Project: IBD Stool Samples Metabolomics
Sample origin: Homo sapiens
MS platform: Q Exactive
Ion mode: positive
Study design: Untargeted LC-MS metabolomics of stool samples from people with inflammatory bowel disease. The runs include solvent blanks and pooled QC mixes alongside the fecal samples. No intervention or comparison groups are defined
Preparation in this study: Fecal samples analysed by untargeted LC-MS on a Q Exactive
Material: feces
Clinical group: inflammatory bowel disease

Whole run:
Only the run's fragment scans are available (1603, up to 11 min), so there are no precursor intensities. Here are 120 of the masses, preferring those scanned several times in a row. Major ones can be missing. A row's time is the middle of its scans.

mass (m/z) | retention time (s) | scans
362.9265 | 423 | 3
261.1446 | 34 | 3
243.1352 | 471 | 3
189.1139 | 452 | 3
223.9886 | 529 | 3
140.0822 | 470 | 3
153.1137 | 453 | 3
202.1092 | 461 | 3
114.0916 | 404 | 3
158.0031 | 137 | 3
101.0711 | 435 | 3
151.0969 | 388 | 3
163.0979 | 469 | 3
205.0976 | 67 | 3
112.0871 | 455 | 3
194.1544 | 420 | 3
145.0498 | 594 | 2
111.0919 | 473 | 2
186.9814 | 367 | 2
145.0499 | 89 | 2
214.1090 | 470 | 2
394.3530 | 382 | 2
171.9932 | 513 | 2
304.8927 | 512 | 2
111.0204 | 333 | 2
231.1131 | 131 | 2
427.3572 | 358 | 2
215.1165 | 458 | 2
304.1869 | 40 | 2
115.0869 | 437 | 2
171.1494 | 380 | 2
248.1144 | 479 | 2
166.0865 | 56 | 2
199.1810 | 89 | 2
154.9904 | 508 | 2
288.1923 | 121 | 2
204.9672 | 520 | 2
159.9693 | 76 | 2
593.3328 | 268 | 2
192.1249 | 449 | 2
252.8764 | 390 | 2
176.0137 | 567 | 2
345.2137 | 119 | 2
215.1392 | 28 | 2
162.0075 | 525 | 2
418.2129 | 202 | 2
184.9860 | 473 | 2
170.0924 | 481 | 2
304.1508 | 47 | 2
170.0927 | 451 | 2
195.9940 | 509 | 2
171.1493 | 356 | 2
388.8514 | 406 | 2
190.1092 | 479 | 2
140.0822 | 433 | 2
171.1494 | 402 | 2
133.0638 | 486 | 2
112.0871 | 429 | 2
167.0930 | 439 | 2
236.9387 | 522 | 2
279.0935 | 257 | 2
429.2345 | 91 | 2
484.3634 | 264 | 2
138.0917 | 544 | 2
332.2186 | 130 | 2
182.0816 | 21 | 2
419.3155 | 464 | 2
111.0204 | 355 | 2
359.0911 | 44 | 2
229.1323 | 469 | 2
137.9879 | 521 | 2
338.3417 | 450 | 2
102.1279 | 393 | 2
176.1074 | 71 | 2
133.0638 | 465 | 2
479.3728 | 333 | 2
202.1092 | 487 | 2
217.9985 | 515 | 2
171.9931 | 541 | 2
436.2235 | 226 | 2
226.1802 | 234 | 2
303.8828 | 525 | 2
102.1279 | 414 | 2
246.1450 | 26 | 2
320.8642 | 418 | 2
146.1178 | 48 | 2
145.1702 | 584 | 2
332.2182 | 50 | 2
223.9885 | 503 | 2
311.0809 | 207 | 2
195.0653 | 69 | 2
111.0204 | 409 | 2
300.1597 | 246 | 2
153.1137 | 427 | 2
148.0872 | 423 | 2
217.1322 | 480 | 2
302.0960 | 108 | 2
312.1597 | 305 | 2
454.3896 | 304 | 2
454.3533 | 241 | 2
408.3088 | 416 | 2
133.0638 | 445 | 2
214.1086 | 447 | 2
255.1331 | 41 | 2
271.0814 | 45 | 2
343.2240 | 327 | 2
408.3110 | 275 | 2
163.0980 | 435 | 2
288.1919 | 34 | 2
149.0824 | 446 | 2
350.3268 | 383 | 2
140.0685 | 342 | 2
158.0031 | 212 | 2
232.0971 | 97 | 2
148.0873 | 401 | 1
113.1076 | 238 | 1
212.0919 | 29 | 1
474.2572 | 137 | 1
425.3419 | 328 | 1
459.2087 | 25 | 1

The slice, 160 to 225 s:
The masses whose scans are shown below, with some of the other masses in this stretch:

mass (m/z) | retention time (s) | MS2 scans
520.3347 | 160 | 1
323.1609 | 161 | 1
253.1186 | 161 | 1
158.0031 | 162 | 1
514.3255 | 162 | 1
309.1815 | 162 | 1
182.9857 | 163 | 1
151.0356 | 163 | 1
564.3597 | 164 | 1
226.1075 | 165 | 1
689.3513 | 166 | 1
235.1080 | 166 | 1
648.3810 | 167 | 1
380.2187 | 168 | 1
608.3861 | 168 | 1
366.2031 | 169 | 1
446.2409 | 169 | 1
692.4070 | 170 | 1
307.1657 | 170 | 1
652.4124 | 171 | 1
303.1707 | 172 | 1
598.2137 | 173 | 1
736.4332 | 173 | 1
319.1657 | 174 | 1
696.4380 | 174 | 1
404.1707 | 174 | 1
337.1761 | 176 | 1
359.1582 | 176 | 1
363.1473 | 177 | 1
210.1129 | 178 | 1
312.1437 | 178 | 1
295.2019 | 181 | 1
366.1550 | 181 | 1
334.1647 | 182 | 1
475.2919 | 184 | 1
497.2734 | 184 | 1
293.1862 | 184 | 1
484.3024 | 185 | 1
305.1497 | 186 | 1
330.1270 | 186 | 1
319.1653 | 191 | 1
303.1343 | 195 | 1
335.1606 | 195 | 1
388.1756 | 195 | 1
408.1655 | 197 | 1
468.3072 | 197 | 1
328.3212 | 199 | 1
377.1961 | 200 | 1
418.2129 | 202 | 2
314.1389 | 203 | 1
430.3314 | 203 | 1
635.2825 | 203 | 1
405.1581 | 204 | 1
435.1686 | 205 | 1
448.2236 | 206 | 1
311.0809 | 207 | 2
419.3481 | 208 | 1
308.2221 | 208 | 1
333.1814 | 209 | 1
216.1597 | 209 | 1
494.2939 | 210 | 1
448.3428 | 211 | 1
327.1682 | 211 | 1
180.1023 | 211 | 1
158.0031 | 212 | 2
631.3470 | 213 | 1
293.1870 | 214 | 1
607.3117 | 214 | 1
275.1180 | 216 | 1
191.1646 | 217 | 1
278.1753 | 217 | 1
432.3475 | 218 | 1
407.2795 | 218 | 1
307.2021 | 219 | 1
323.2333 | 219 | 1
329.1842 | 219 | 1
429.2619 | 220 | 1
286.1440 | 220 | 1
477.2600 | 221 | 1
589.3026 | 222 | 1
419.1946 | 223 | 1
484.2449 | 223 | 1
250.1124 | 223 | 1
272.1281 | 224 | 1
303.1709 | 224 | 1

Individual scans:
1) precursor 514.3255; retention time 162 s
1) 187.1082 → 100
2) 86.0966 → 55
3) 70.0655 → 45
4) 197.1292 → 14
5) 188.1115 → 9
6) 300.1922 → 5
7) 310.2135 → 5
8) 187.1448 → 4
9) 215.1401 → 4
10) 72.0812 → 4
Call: Ion formula probably C24H44N5O7+.
Assigned peaks: 70.0655: C4H8N+; 72.0812: C4H10N+; 86.0966: C5H12N+; 187.1082: C8H15N2O3+; 187.1448: C9H19N2O2+; 197.1292: C10H17N2O2+; 215.1401: C10H19N2O3+; 300.1922: C14H26N3O4+; 310.2135: C16H28N3O3+

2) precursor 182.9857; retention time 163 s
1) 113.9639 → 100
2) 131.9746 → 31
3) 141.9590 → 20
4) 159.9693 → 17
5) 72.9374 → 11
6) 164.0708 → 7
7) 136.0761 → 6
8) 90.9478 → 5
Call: Reads as inorganic or metal-containing ion.

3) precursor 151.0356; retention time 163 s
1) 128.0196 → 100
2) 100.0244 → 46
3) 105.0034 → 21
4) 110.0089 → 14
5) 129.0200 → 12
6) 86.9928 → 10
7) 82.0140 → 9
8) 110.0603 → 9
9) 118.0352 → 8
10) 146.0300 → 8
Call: Probably not a sample metabolite as such: magnesium adduct ion, MgC5H7N2O2+.

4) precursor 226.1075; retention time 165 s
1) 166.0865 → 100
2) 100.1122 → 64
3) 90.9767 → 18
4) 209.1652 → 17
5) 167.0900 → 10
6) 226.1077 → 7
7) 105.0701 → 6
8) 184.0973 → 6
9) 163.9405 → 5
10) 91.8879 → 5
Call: Ion C11H16NO4+, likely [M+H]+ of C11H15NO4; structure open.
Assigned peaks: 105.0701: C8H9+ (C3H7NO4 lost); 166.0865: C9H12NO2+ (C2H4O2 lost); 184.0973: C9H14NO3+ (C2H2O lost); 226.1077: C11H16NO4+ (precursor)

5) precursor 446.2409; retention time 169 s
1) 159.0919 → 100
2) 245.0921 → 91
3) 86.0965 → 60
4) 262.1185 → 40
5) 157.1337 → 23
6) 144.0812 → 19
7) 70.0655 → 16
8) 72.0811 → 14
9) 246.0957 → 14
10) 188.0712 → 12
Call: Ion C22H32N5O5+, likely [M+H]+ of C22H31N5O5; structure open. Likely class: Polypeptides.
Structure candidates for C22H31N5O5 [M+H]+, most likely first: CC(C)CC(NC(=O)C(C)N)C(=O)NC(Cc1c[nH]c2ccccc12)C(=O)NCC(=O)O (in silico): 0.07; CCC(C)C(NC(=O)C(C)N)C(=O)NC(Cc1c[nH]c2ccccc12)C(=O)NCC(=O)O (in silico): 0.03; none of these: 0.90
Assigned peaks: 70.0655: C4H8N+; 72.0811: C4H10N+; 86.0965: C5H12N+; 144.0812: C10H10N+; 157.1337: C8H17N2O+; 159.0919: C10H11N2+; 188.0712: C11H10NO2+; 245.0921: C13H13N2O3+; 262.1185: C13H16N3O3+ (C9H16N2O2 lost)

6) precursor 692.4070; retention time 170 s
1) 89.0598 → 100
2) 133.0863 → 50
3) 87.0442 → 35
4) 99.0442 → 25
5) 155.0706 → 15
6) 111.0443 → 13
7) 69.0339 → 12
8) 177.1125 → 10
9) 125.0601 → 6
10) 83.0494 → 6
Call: Ion C30H62NO16+, likely [M+NH4]+ of C30H58O16; structure open.
Assigned peaks: 69.0339: C4H5O+; 83.0494: C5H7O+; 87.0442: C4H7O2+; 89.0598: C4H9O2+; 99.0442: C5H7O2+; 111.0443: C6H7O2+; 125.0601: C7H9O2+; 133.0863: C6H13O3+; 155.0706: C8H11O3+; 177.1125: C8H17O4+

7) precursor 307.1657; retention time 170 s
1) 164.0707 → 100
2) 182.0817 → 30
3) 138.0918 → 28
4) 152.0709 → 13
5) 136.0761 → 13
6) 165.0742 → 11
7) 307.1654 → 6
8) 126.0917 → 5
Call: Composition C16H23N2O4+; not identified further.
Assigned peaks: 126.0917: C7H12NO+ (C9H11NO3 lost); 136.0761: C8H10NO+ (C8H13NO3 lost); 138.0918: C8H12NO+ (C8H11NO3 lost); 152.0709: C8H10NO2+ (C8H13NO2 lost); 164.0707: C9H10NO2+ (C7H13NO2 lost); 182.0817: C9H12NO3+ (C7H11NO lost); 307.1654: C16H23N2O4+ (precursor)

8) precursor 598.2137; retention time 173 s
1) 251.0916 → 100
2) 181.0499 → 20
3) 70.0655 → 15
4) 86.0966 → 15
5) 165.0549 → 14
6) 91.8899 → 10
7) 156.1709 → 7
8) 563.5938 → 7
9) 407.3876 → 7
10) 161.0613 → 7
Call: Ion formula probably C27H36NO14+.
Assigned peaks: 165.0549: C9H9O3+; 181.0499: C9H9O4+; 251.0916: C13H15O5+

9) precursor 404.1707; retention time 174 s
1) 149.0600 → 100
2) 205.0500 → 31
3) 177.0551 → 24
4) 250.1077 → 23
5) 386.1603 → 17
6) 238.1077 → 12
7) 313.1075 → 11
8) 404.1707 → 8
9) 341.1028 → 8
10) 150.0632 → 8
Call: Composition C21H26NO7+; not identified further.
Assigned peaks: 149.0600: C9H9O2+; 177.0551: C10H9O3+; 205.0500: C11H9O4+ (C10H17NO3 lost); 238.1077: C12H16NO4+ (C9H10O3 lost); 250.1077: C13H16NO4+ (C8H10O3 lost); 313.1075: C18H17O5+ (C3H9NO2 lost); 341.1028: C19H17O6+; 386.1603: C21H24NO6+ (H2O lost); 404.1707: C21H26NO7+ (precursor)

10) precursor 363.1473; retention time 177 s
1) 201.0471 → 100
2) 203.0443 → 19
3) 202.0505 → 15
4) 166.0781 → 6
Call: Ranked ion formulas (unconfirmed): C19H24ClN2O3+, score 0.15. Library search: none.

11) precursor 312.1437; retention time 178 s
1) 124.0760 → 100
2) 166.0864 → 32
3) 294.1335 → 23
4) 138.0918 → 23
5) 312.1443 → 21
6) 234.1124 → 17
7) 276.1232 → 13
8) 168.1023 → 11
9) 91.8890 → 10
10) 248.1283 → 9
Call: Ion C15H22NO6+, likely [M+H]+ of C15H21NO6; structure open.
Structure candidates for C15H21NO6 [M+H]+, most likely first: Domoic acid, CC(=CC=CC(C)C(=O)O)C1CNC(C(=O)O)C1CC(=O)O: 0.10; none of these: 0.90
Assigned peaks: 124.0760: C7H10NO+ (C8H12O5 lost); 138.0918: C8H12NO+ (C7H10O5 lost); 166.0864: C9H12NO2+ (C6H10O4 lost); 168.1023: C9H14NO2+ (C6H8O4 lost); 234.1124: C13H16NO3+ (C2H6O3 lost); 248.1283: C14H18NO3+ (CH2O2 + H2O lost); 276.1232: C15H18NO4+ (2 H2O lost); 294.1335: C15H20NO5+ (H2O lost); 312.1443: C15H22NO6+ (precursor)

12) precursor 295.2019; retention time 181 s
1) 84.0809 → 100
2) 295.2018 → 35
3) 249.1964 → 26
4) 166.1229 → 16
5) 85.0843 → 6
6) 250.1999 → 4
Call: Composition C16H27N2O3+; not identified further.
Assigned peaks: 84.0809: C5H10N+; 166.1229: C10H16NO+ (C6H11NO2 lost); 249.1964: C15H25N2O+ (CH2O2 lost); 295.2018: C16H27N2O3+ (precursor)

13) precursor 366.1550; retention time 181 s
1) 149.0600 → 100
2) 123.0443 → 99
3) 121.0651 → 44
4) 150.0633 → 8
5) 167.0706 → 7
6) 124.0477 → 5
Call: Ion C18H24NO7+, likely [M+NH4]+ of C18H20O7; structure open.
Assigned peaks: 121.0651: C8H9O+; 123.0443: C7H7O2+; 149.0600: C9H9O2+; 167.0706: C9H11O3+ (C9H13NO4 lost)

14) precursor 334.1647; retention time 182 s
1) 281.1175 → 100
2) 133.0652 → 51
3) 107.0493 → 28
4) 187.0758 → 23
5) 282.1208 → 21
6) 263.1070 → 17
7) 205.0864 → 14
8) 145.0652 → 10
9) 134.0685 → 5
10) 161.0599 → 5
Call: Ion C18H24NO5+, likely [M+NH4]+ of C18H20O5; structure open.
Assigned peaks: 107.0493: C7H7O+; 133.0652: C9H9O+; 145.0652: C10H9O+ (C8H15NO4 lost); 161.0599: C10H9O2+ (C8H15NO3 lost); 187.0758: C12H11O2+ (C6H13NO3 lost); 205.0864: C12H13O3+ (C6H11NO2 lost); 263.1070: C18H15O2+; 281.1175: C18H17O3+ (2 H2O + NH3 lost)

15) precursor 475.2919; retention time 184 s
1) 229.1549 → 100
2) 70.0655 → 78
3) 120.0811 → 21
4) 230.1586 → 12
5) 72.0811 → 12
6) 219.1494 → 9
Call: Composition C25H39N4O5+; not identified further. Likely class: Polypeptides.
Assigned peaks: 70.0655: C4H8N+; 72.0811: C4H10N+; 120.0811: C8H10N+; 219.1494: C13H19N2O+; 229.1549: C11H21N2O3+

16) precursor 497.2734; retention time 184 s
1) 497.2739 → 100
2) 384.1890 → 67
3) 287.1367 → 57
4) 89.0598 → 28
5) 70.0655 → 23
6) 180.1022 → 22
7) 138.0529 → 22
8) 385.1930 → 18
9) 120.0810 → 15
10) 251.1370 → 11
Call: Ion C25H38N4NaO5+, likely [M+Na]+ of C25H38N4O5; structure open. Likely class: Polypeptides.
Structure candidates for C25H38N4O5 [M+Na]+, most likely first: CCC(C)C(NC(=O)C1CCCN1C(=O)C(Cc1ccccc1)NC(=O)C(N)C(C)C)C(=O)O (in silico): 0.07; CC(C)CC(NC(=O)C1CCCN1C(=O)C(Cc1ccccc1)NC(=O)C(N)C(C)C)C(=O)O (in silico): 0.06; none of these: 0.87
Assigned peaks: 70.0655: C4H8N+; 120.0810: C8H10N+; 138.0529: C5H9NNaO2+; 180.1022: C10H14NO2+; 251.1370: C11H20N2NaO3+; 287.1367: C14H20N2NaO3+; 384.1890: C19H27N3NaO4+ (C6H11NO lost); 497.2739: C25H38N4NaO5+ (precursor)

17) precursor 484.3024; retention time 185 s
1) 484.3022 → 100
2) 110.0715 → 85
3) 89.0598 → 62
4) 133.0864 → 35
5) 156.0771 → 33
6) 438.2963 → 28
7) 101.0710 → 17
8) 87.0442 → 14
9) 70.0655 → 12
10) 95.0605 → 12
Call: Ion C24H42N3O7+, likely [M+H]+ of C24H41N3O7; structure open. Likely class: Carboxylic acids and derivatives. A better scan would help confirm this.
Assigned peaks: 70.0655: C4H8N+; 87.0442: C4H7O2+; 95.0605: C5H7N2+; 101.0710: C4H9N2O+; 110.0715: C5H8N3+; 156.0771: C6H10N3O2+; 438.2963: C23H40N3O5+ (CH2O2 lost); 484.3022: C24H42N3O7+ (precursor)

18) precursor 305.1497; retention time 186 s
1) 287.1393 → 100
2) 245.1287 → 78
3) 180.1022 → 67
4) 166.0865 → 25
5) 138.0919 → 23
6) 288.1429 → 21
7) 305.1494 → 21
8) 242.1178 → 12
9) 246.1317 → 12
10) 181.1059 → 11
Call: Ion C16H21N2O4+, likely [M+H]+ of C16H20N2O4; structure open.
Assigned peaks: 138.0919: C8H12NO+ (C8H9NO3 lost); 166.0865: C9H12NO2+ (C7H9NO2 lost); 180.1022: C10H14NO2+ (C6H7NO2 lost); 242.1178: C15H16NO2+ (CH5NO2 lost); 245.1287: C14H17N2O2+ (C2H4O2 lost); 287.1393: C16H19N2O3+ (H2O lost); 305.1494: C16H21N2O4+ (precursor)

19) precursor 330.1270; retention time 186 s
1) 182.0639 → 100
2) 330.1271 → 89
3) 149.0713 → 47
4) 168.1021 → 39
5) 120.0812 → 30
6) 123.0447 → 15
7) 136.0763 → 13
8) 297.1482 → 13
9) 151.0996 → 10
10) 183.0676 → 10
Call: Level 3: C17H19N3O2S | [M+H]+ | Ufiprazole or isomer | COc1ccc2nc(SCc3ncc(C)c(OC)c3C)[nH]c2c1. Class: Benzimidazoles.
Assigned peaks: 120.0812: C8H10N+; 136.0763: C8H10NO+ (C9H10N2OS lost); 149.0713: C8H9N2O+ (C9H11NOS lost); 151.0996: C9H13NO+•; 168.1021: C9H14NO2+ (C8H6N2S lost); 182.0639: C9H12NOS+ (C8H8N2O lost); 297.1482: C17H19N3O2+•; 330.1271: C17H20N3O2S+ (precursor)

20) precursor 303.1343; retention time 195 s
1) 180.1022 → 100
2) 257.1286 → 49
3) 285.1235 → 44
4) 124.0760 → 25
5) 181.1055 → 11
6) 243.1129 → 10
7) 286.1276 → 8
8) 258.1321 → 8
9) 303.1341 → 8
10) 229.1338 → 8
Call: Composition C16H19N2O4+; not identified further.
Assigned peaks: 124.0760: C7H10NO+ (C9H9NO3 lost); 180.1022: C10H14NO2+ (C6H5NO2 lost); 229.1338: C14H17N2O+ (C2H2O3 lost); 243.1129: C14H15N2O2+ (C2H4O2 lost); 257.1286: C15H17N2O2+ (CH2O2 lost); 285.1235: C16H17N2O3+ (H2O lost); 303.1341: C16H19N2O4+ (precursor)

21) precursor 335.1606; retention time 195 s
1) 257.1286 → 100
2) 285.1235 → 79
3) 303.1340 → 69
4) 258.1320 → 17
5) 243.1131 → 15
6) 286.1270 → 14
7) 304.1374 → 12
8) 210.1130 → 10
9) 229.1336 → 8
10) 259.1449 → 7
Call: Ion C17H23N2O5+, likely [M+H]+ of C17H22N2O5; structure open.
Assigned peaks: 210.1130: C11H16NO3+ (C6H7NO2 lost); 229.1336: C14H17N2O+ (C3H6O4 lost); 243.1131: C14H15N2O2+ (C3H8O3 lost); 257.1286: C15H17N2O2+ (C2H6O3 lost); 259.1449: C15H19N2O2+ (C2H4O3 lost); 285.1235: C16H17N2O3+; 303.1340: C16H19N2O4+ (CH4O lost)

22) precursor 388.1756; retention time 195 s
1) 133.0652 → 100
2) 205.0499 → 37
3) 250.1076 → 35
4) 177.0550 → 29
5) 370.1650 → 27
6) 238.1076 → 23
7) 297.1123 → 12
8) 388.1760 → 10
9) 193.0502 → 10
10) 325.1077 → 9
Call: Ion formula probably C21H26NO6+.
Assigned peaks: 133.0652: C9H9O+; 177.0550: C10H9O3+; 193.0502: C10H9O4+ (C11H17NO2 lost); 205.0499: C11H9O4+ (C10H17NO2 lost); 238.1076: C12H16NO4+ (C9H10O2 lost); 250.1076: C13H16NO4+ (C8H10O2 lost); 297.1123: C18H17O4+ (C3H9NO2 lost); 325.1077: C19H17O5+; 370.1650: C21H24NO5+ (H2O lost); 388.1760: C21H26NO6+ (precursor)

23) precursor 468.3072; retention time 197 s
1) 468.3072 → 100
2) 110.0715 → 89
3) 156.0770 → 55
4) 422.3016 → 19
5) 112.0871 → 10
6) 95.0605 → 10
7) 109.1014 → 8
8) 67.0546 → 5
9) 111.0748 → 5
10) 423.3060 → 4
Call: Ion C24H42N3O6+, likely [M+H]+ of C24H41N3O6; structure open.
Assigned peaks: 67.0546: C5H7+; 95.0605: C5H7N2+; 109.1014: C8H13+; 110.0715: C5H8N3+; 112.0871: C5H10N3+; 156.0770: C6H10N3O2+; 422.3016: C23H40N3O4+ (CH2O2 lost); 468.3072: C24H42N3O6+ (precursor)

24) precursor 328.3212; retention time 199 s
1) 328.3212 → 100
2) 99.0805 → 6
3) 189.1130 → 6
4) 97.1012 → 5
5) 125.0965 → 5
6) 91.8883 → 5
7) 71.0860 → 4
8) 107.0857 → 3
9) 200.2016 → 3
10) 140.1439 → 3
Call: Composition C20H42NO2+; not identified further.
Assigned peaks: 71.0860: C5H11+; 97.1012: C7H13+; 99.0805: C6H11O+; 107.0857: C8H11+; 125.0965: C8H13O+; 140.1439: C9H18N+ (C11H24O2 lost); 200.2016: C12H26NO+ (C8H16O lost); 328.3212: C20H42NO2+ (precursor)

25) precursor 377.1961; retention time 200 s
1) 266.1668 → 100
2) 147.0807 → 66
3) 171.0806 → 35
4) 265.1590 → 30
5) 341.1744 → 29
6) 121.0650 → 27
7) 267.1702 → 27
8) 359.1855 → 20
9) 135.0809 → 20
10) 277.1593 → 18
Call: [M+H]+ of C21H28O6; a weak lead is CC12C=CC(=O)C=C1CCC1C2C(O)CC2(C)C1CCC2(O)C(=O)C(O)O or something close to it. Likely class: Steroids and steroid derivatives.
Structure candidates for C21H28O6 [M+H]+, most likely first: CC12C=CC(=O)C=C1CCC1C2C(O)CC2(C)C1CCC2(O)C(=O)C(O)O: 0.24; CC12C=CC(=O)CC1=CCC1C2C(O)CC2(C)C1CC(O)C2(O)C(=O)CO: 0.10; 6beta-hydroxyprednisolone, CC12C=CC(=O)C=C1C(O)CC1C2C(O)CC2(C)C1CCC2(O)C(=O)CO: 0.05; none of these: 0.61
Assigned peaks: 121.0650: C8H9O+; 135.0809: C9H11O+; 147.0807: C10H11O+; 171.0806: C12H11O+; 265.1590: C19H21O+; 266.1668: C19H22O+•; 277.1593: C20H21O+; 341.1744: C21H25O4+ (2 H2O lost); 359.1855: C21H27O5+ (H2O lost)

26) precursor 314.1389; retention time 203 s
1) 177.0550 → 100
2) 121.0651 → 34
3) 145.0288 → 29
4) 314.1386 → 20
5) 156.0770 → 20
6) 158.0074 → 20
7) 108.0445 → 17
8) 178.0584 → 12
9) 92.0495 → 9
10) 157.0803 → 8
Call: C18H19NO4, [M+H]+: feruloyltyramine or an isomer (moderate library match). COc1cc(C=CC(O)=NCCc2ccc(O)cc2)ccc1O. Compound class: Benzenoids > Phenols.
Assigned peaks: 121.0651: C8H9O+ (C10H11NO3 lost); 145.0288: C9H5O2+ (C9H15NO2 lost); 177.0550: C10H9O3+ (C8H11NO lost); 314.1386: C18H20NO4+ (precursor)

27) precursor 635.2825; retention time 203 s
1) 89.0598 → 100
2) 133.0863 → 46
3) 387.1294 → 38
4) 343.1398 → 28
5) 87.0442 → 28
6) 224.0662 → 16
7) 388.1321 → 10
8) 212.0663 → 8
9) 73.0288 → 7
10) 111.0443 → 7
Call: Fragments with one fitting formula: 133.0863 C6H13O3+, 111.0443 C6H7O2+, 89.0598 C4H9O2+, 87.0442 C4H7O2+, 73.0288 C3H5O2+. Possible markers: 133.0863 (polyethylene glycol unit), 89.0598 (polyethylene glycol unit). Formula: undetermined. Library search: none.

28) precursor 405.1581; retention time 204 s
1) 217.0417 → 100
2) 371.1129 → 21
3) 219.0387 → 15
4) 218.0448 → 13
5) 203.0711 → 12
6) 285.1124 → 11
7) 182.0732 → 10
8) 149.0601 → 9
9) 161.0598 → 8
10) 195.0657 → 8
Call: Ion C21H26ClN2O4+, likely [M+H]+ of C21H25ClN2O4; structure open. Likely class: Benzene and substituted derivatives. A better scan would help confirm this.
Structure candidates for C21H25ClN2O4 [M+H]+, most likely first: O=C(O)COCCN1CCN(C(c2ccc(Cl)cc2)c2cccc(O)c2)CC1 (in silico): 0.12; O=C(O)COCCN1CCN(C(c2ccccc2)c2ccc(Cl)c(O)c2)CC1 (in silico): 0.07; none of these: 0.81
Assigned peaks: 149.0601: C9H9O2+; 161.0598: C10H9O2+; 182.0732: C10H13ClN+; 195.0657: C10H11O4+; 203.0711: C12H11O3+; 217.0417: C13H10ClO+ (C8H16N2O3 lost); 285.1124: C17H17O4+ (C4H9ClN2 lost)

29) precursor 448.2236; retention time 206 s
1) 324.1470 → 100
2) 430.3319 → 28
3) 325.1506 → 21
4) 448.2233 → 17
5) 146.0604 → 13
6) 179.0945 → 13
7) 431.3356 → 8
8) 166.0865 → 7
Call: Fragments with one fitting formula: 166.0865 C9H12NO2+. Ranked ion formulas (unconfirmed): C26H30N3O4+, score 0.32. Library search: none.

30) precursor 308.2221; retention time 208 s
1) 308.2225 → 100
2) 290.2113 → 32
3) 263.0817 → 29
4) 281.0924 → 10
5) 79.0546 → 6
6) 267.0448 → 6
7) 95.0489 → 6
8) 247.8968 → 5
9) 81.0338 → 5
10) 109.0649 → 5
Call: Ion formula probably C18H30NO3+. A better scan would help confirm this.

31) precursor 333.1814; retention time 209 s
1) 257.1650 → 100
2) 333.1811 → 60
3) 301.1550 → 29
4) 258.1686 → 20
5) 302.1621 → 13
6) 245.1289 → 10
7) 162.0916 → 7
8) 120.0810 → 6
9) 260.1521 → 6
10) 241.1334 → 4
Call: Ion C18H25N2O4+, likely [M+H]+ of C18H24N2O4; structure open.
Assigned peaks: 120.0810: C8H10N+; 162.0916: C10H12NO+ (C8H13NO3 lost); 241.1334: C15H17N2O+ (C3H8O3 lost); 245.1289: C14H17N2O2+ (C4H8O2 lost); 257.1650: C16H21N2O+ (C2H4O3 lost); 301.1550: C17H21N2O3+ (CH4O lost); 302.1621: C17H22N2O3+•; 333.1811: C18H25N2O4+ (precursor)

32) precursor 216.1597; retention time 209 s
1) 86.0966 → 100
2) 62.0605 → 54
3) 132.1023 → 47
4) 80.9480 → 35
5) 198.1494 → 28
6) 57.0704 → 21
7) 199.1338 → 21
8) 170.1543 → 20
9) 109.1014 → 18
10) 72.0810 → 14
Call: Composition C11H22NO3+; not identified further.
Assigned peaks: 57.0704: C4H9+ (C7H13NO3 lost); 62.0605: C2H8NO+ (C9H14O2 lost); 72.0810: C4H10N+ (C7H12O3 lost); 86.0966: C5H12N+ (C6H10O3 lost); 109.1014: C8H13+ (C3H9NO3 lost); 132.1023: C6H14NO2+ (C5H8O lost); 170.1543: C10H20NO+ (CH2O2 lost); 198.1494: C11H20NO2+ (H2O lost); 199.1338: C11H19O3+ (NH3 lost)

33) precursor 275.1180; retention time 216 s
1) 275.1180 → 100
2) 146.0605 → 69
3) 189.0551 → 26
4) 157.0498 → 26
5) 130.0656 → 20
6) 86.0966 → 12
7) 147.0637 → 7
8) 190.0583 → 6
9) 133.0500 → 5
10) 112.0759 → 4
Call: Likely 3-[(1-methylindol-3-yl)methylidene]-1H-indol-2-one, Cn1cc(C=C2C(=O)Nc3ccccc32)c2ccccc21 (C18H14N2O, [M+H]+). Likely class: Indoles and derivatives.
Structure candidates for C18H14N2O [M+H]+, most likely first: 3-[(1-methylindol-3-yl)methylidene]-1H-indol-2-one, Cn1cc(C=C2C(=O)Nc3ccccc32)c2ccccc21: 0.71; none of these: 0.29
Assigned peaks: 130.0656: C9H8N+ indolylmethyl (quinolinium); 146.0605: C9H8NO+ from *C=C1C(=O)Nc2ccccc21; 275.1180: C18H15N2O+ (precursor)

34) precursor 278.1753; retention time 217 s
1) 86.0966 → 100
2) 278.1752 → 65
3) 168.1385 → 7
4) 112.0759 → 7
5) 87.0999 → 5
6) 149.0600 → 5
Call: Composition C16H24NO3+; not identified further. Likely class: Piperidines.
Assigned peaks: 86.0966: C5H12N+ (C11H12O3 lost); 112.0759: C6H10NO+ (C10H14O2 lost); 149.0600: C9H9O2+ (C7H15NO lost); 168.1385: C10H18NO+ (C6H6O2 lost); 278.1752: C16H24NO3+ (precursor)

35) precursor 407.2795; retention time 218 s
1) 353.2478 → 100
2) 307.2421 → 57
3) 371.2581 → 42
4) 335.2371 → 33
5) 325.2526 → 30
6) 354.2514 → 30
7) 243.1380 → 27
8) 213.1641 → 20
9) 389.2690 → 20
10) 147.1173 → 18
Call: Level 2: 3-alpha-7-beta-12-keto | C24H38O5 | [M+H]+ | CC(CCC(=O)O)C1CCC2C3C(O)CC4CC(O)CCC4(C)C3CC(=O)C12C. Compound class: Lipids and lipid-like molecules / Steroids and steroid derivatives.
Assigned peaks: 147.1173: C11H15+; 213.1641: C16H21+ (C8H18O5 lost); 307.2421: C23H31+; 325.2526: C23H33O+; 335.2371: C24H31O+; 353.2478: C24H33O2+ (3 H2O lost); 371.2581: C24H35O3+ (2 H2O lost); 389.2690: C24H37O4+ (H2O lost)

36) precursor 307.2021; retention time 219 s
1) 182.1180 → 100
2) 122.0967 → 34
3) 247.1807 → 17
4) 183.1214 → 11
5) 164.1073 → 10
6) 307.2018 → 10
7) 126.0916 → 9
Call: Ion formula probably C17H27N2O3+.
Assigned peaks: 122.0967: C8H12N+ (C9H15NO3 lost); 126.0916: C7H12NO+ (C10H15NO2 lost); 164.1073: C10H14NO+ (C7H13NO2 lost); 182.1180: C10H16NO2+ (C7H11NO lost); 247.1807: C15H23N2O+ (C2H4O2 lost); 307.2018: C17H27N2O3+ (precursor)

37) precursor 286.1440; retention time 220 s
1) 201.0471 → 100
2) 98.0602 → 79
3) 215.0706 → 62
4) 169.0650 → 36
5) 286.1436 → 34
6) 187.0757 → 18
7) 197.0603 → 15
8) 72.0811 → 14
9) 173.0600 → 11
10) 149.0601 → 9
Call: Ion C17H20NO3+, likely [M+H]+ of C17H19NO3; structure open.
Structure candidates for C17H19NO3 [M+H]+, most likely first: O=C(C=CC=CC=Cc1ccc(O)c(O)c1)N1CCCC1 (in silico): 0.17; none of these: 0.83
Assigned peaks: 72.0811: C4H10N+; 98.0602: C5H8NO+ (C12H12O2 lost); 149.0601: C9H9O2+ (C8H11NO lost); 169.0650: C12H9O+ (C5H11NO2 lost); 173.0600: C11H9O2+ (C6H11NO lost); 187.0757: C12H11O2+ (C5H9NO lost); 197.0603: C13H9O2+ (C4H11NO lost); 215.0706: C13H11O3+ (C4H9N lost); 286.1436: C17H20NO3+ (precursor)

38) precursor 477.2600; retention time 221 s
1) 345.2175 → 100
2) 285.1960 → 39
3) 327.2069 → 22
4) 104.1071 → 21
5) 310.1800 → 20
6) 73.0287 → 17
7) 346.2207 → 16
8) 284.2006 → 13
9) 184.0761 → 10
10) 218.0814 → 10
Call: Ion C25H37N2O7+, likely [M+H]+ of C25H36N2O7; structure open.
Assigned peaks: 73.0287: C3H5O2+; 104.1071: C5H14NO+; 184.0761: C12H10NO+; 218.0814: C12H12NO3+; 284.2006: C19H26NO+ (C6H11NO6 lost); 285.1960: C18H25N2O+ (C7H12O6 lost); 310.1800: C20H24NO2+ (C5H13NO5 lost); 327.2069: C20H27N2O2+ (C5H10O5 lost); 345.2175: C20H29N2O3+ (C5H8O4 lost)

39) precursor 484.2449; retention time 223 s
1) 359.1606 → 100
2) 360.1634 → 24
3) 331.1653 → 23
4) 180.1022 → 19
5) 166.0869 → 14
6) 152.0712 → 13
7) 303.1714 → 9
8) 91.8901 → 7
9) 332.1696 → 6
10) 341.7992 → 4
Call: Ion C26H34N3O6+, likely [M+H]+ of C26H33N3O6; structure open. Likely class: Tetrapyrroles and derivatives.
Assigned peaks: 152.0712: C8H10NO2+; 166.0869: C9H12NO2+; 180.1022: C10H14NO2+; 303.1714: C17H23N2O3+ (C9H11NO3 lost); 331.1653: C18H23N2O4+ (C8H11NO2 lost); 359.1606: C19H23N2O5+ (C7H11NO lost)

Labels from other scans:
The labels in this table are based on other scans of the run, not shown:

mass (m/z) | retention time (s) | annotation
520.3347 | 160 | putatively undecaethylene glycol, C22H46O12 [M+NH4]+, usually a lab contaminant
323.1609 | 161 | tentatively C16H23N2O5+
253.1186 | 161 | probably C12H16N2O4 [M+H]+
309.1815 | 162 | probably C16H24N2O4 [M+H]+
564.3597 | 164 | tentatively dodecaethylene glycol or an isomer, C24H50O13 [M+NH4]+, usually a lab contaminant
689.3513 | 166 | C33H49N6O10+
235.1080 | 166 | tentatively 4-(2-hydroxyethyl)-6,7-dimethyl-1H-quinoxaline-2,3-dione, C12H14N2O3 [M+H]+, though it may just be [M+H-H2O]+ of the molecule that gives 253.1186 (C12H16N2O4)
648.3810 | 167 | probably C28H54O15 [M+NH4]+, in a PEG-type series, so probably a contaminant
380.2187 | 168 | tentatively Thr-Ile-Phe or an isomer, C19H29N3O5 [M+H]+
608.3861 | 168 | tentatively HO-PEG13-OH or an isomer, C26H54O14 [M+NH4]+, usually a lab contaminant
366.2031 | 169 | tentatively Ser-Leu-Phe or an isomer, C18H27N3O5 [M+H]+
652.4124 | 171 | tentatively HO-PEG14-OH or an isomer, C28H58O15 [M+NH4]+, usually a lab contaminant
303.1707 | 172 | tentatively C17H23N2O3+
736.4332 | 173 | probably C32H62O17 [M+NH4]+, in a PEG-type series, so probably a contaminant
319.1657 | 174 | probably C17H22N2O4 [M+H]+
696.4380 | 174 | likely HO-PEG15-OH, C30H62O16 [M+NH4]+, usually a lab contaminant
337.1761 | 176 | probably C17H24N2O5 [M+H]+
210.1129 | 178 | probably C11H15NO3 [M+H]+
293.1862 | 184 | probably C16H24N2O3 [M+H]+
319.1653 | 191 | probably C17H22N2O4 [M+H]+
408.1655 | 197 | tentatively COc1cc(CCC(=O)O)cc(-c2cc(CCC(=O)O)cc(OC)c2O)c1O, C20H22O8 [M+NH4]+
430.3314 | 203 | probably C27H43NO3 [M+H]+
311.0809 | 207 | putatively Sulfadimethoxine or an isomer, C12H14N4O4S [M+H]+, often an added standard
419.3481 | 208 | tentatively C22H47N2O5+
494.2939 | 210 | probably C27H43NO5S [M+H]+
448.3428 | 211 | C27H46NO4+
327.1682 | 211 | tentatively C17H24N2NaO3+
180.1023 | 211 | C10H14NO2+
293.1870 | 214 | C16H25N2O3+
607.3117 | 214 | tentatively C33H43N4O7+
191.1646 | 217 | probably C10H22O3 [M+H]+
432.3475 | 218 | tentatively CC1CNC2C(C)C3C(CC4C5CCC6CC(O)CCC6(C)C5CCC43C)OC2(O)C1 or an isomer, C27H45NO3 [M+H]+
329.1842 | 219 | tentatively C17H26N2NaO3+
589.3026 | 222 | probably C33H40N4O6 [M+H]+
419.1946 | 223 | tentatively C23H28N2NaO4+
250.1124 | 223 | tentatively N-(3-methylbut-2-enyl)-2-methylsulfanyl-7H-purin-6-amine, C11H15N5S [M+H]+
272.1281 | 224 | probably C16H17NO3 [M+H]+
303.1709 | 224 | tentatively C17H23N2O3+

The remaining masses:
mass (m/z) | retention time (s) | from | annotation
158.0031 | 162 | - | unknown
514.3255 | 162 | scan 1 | tentatively C24H44N5O7+
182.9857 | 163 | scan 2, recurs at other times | probably an inorganic or metal-containing ion (perhaps background, or a peak's tail)
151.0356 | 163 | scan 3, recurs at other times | probably a magnesium adduct ion (perhaps background, or a peak's tail)
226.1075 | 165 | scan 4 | probably C11H15NO4 [M+H]+
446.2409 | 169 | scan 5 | probably C22H31N5O5 [M+H]+
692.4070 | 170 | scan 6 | probably C30H58O16 [M+NH4]+, in a PEG-type series, so probably a contaminant
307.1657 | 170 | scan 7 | C16H23N2O4+
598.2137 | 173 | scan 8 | tentatively C27H36NO14+
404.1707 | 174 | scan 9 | C21H26NO7+
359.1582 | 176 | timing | probably [M+Na]+ of the molecule that gives 337.1761 (C17H24N2O5)
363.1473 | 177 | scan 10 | unknown
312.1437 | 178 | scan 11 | probably C15H21NO6 [M+H]+
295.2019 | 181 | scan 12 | C16H27N2O3+
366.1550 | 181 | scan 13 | probably C18H20O7 [M+NH4]+
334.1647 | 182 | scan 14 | probably C18H20O5 [M+NH4]+
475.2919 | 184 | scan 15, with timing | probably [M+H]+ of the molecule that gives 497.2734 (C25H38N4O5)
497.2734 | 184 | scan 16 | probably C25H38N4O5 [M+Na]+
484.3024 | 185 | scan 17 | probably C24H41N3O7 [M+H]+
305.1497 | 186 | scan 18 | probably C16H20N2O4 [M+H]+
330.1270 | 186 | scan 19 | tentatively Ufiprazole or an isomer, C17H19N3O2S [M+H]+
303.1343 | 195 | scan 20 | C16H19N2O4+
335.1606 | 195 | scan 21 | probably C17H22N2O5 [M+H]+
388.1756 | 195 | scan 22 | tentatively C21H26NO6+
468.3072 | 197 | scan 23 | probably C24H41N3O6 [M+H]+
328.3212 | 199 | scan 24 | C20H42NO2+
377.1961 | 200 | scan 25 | tentatively CC12C=CC(=O)C=C1CCC1C2C(O)CC2(C)C1CCC2(O)C(=O)C(O)O or an isomer, C21H28O6 [M+H]+
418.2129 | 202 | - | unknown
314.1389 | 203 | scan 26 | tentatively feruloyltyramine or an isomer, C18H19NO4 [M+H]+
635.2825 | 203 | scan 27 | unknown
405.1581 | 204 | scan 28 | probably C21H25ClN2O4 [M+H]+
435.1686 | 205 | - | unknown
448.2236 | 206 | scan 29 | unknown
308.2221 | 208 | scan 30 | tentatively C18H30NO3+
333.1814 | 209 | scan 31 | probably C18H24N2O4 [M+H]+
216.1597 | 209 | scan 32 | C11H22NO3+
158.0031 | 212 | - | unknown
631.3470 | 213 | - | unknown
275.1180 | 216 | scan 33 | likely 3-[(1-methylindol-3-yl)methylidene]-1H-indol-2-one, C18H14N2O [M+H]+
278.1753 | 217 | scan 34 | C16H24NO3+
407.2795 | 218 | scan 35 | putatively 3-alpha-7-beta-12-keto, C24H38O5 [M+H]+
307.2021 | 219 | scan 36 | tentatively C17H27N2O3+
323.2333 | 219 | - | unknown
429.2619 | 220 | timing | probably [M+Na]+ of the molecule that gives 407.2795 (putatively 3-alpha-7-beta-12-keto)
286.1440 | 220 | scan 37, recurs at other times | probably C17H19NO3 [M+H]+ (perhaps background, or a peak's tail)
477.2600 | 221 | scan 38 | probably C25H36N2O7 [M+H]+
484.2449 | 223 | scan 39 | probably C26H33N3O6 [M+H]+

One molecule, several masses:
- At 176 s, 2 masses probably come from one molecule, C17H24N2O5: 337.1761 [M+H]+ and 359.1582 [M+Na]+.
- At 184 s, 2 masses probably come from one molecule, C25H38N4O5: 497.2734 [M+Na]+ and 475.2919 [M+H]+.
- At 218 s, 2 masses probably come from one molecule, putatively 3-alpha-7-beta-12-keto (C24H38O5): 407.2795 [M+H]+ and 429.2619 [M+Na]+.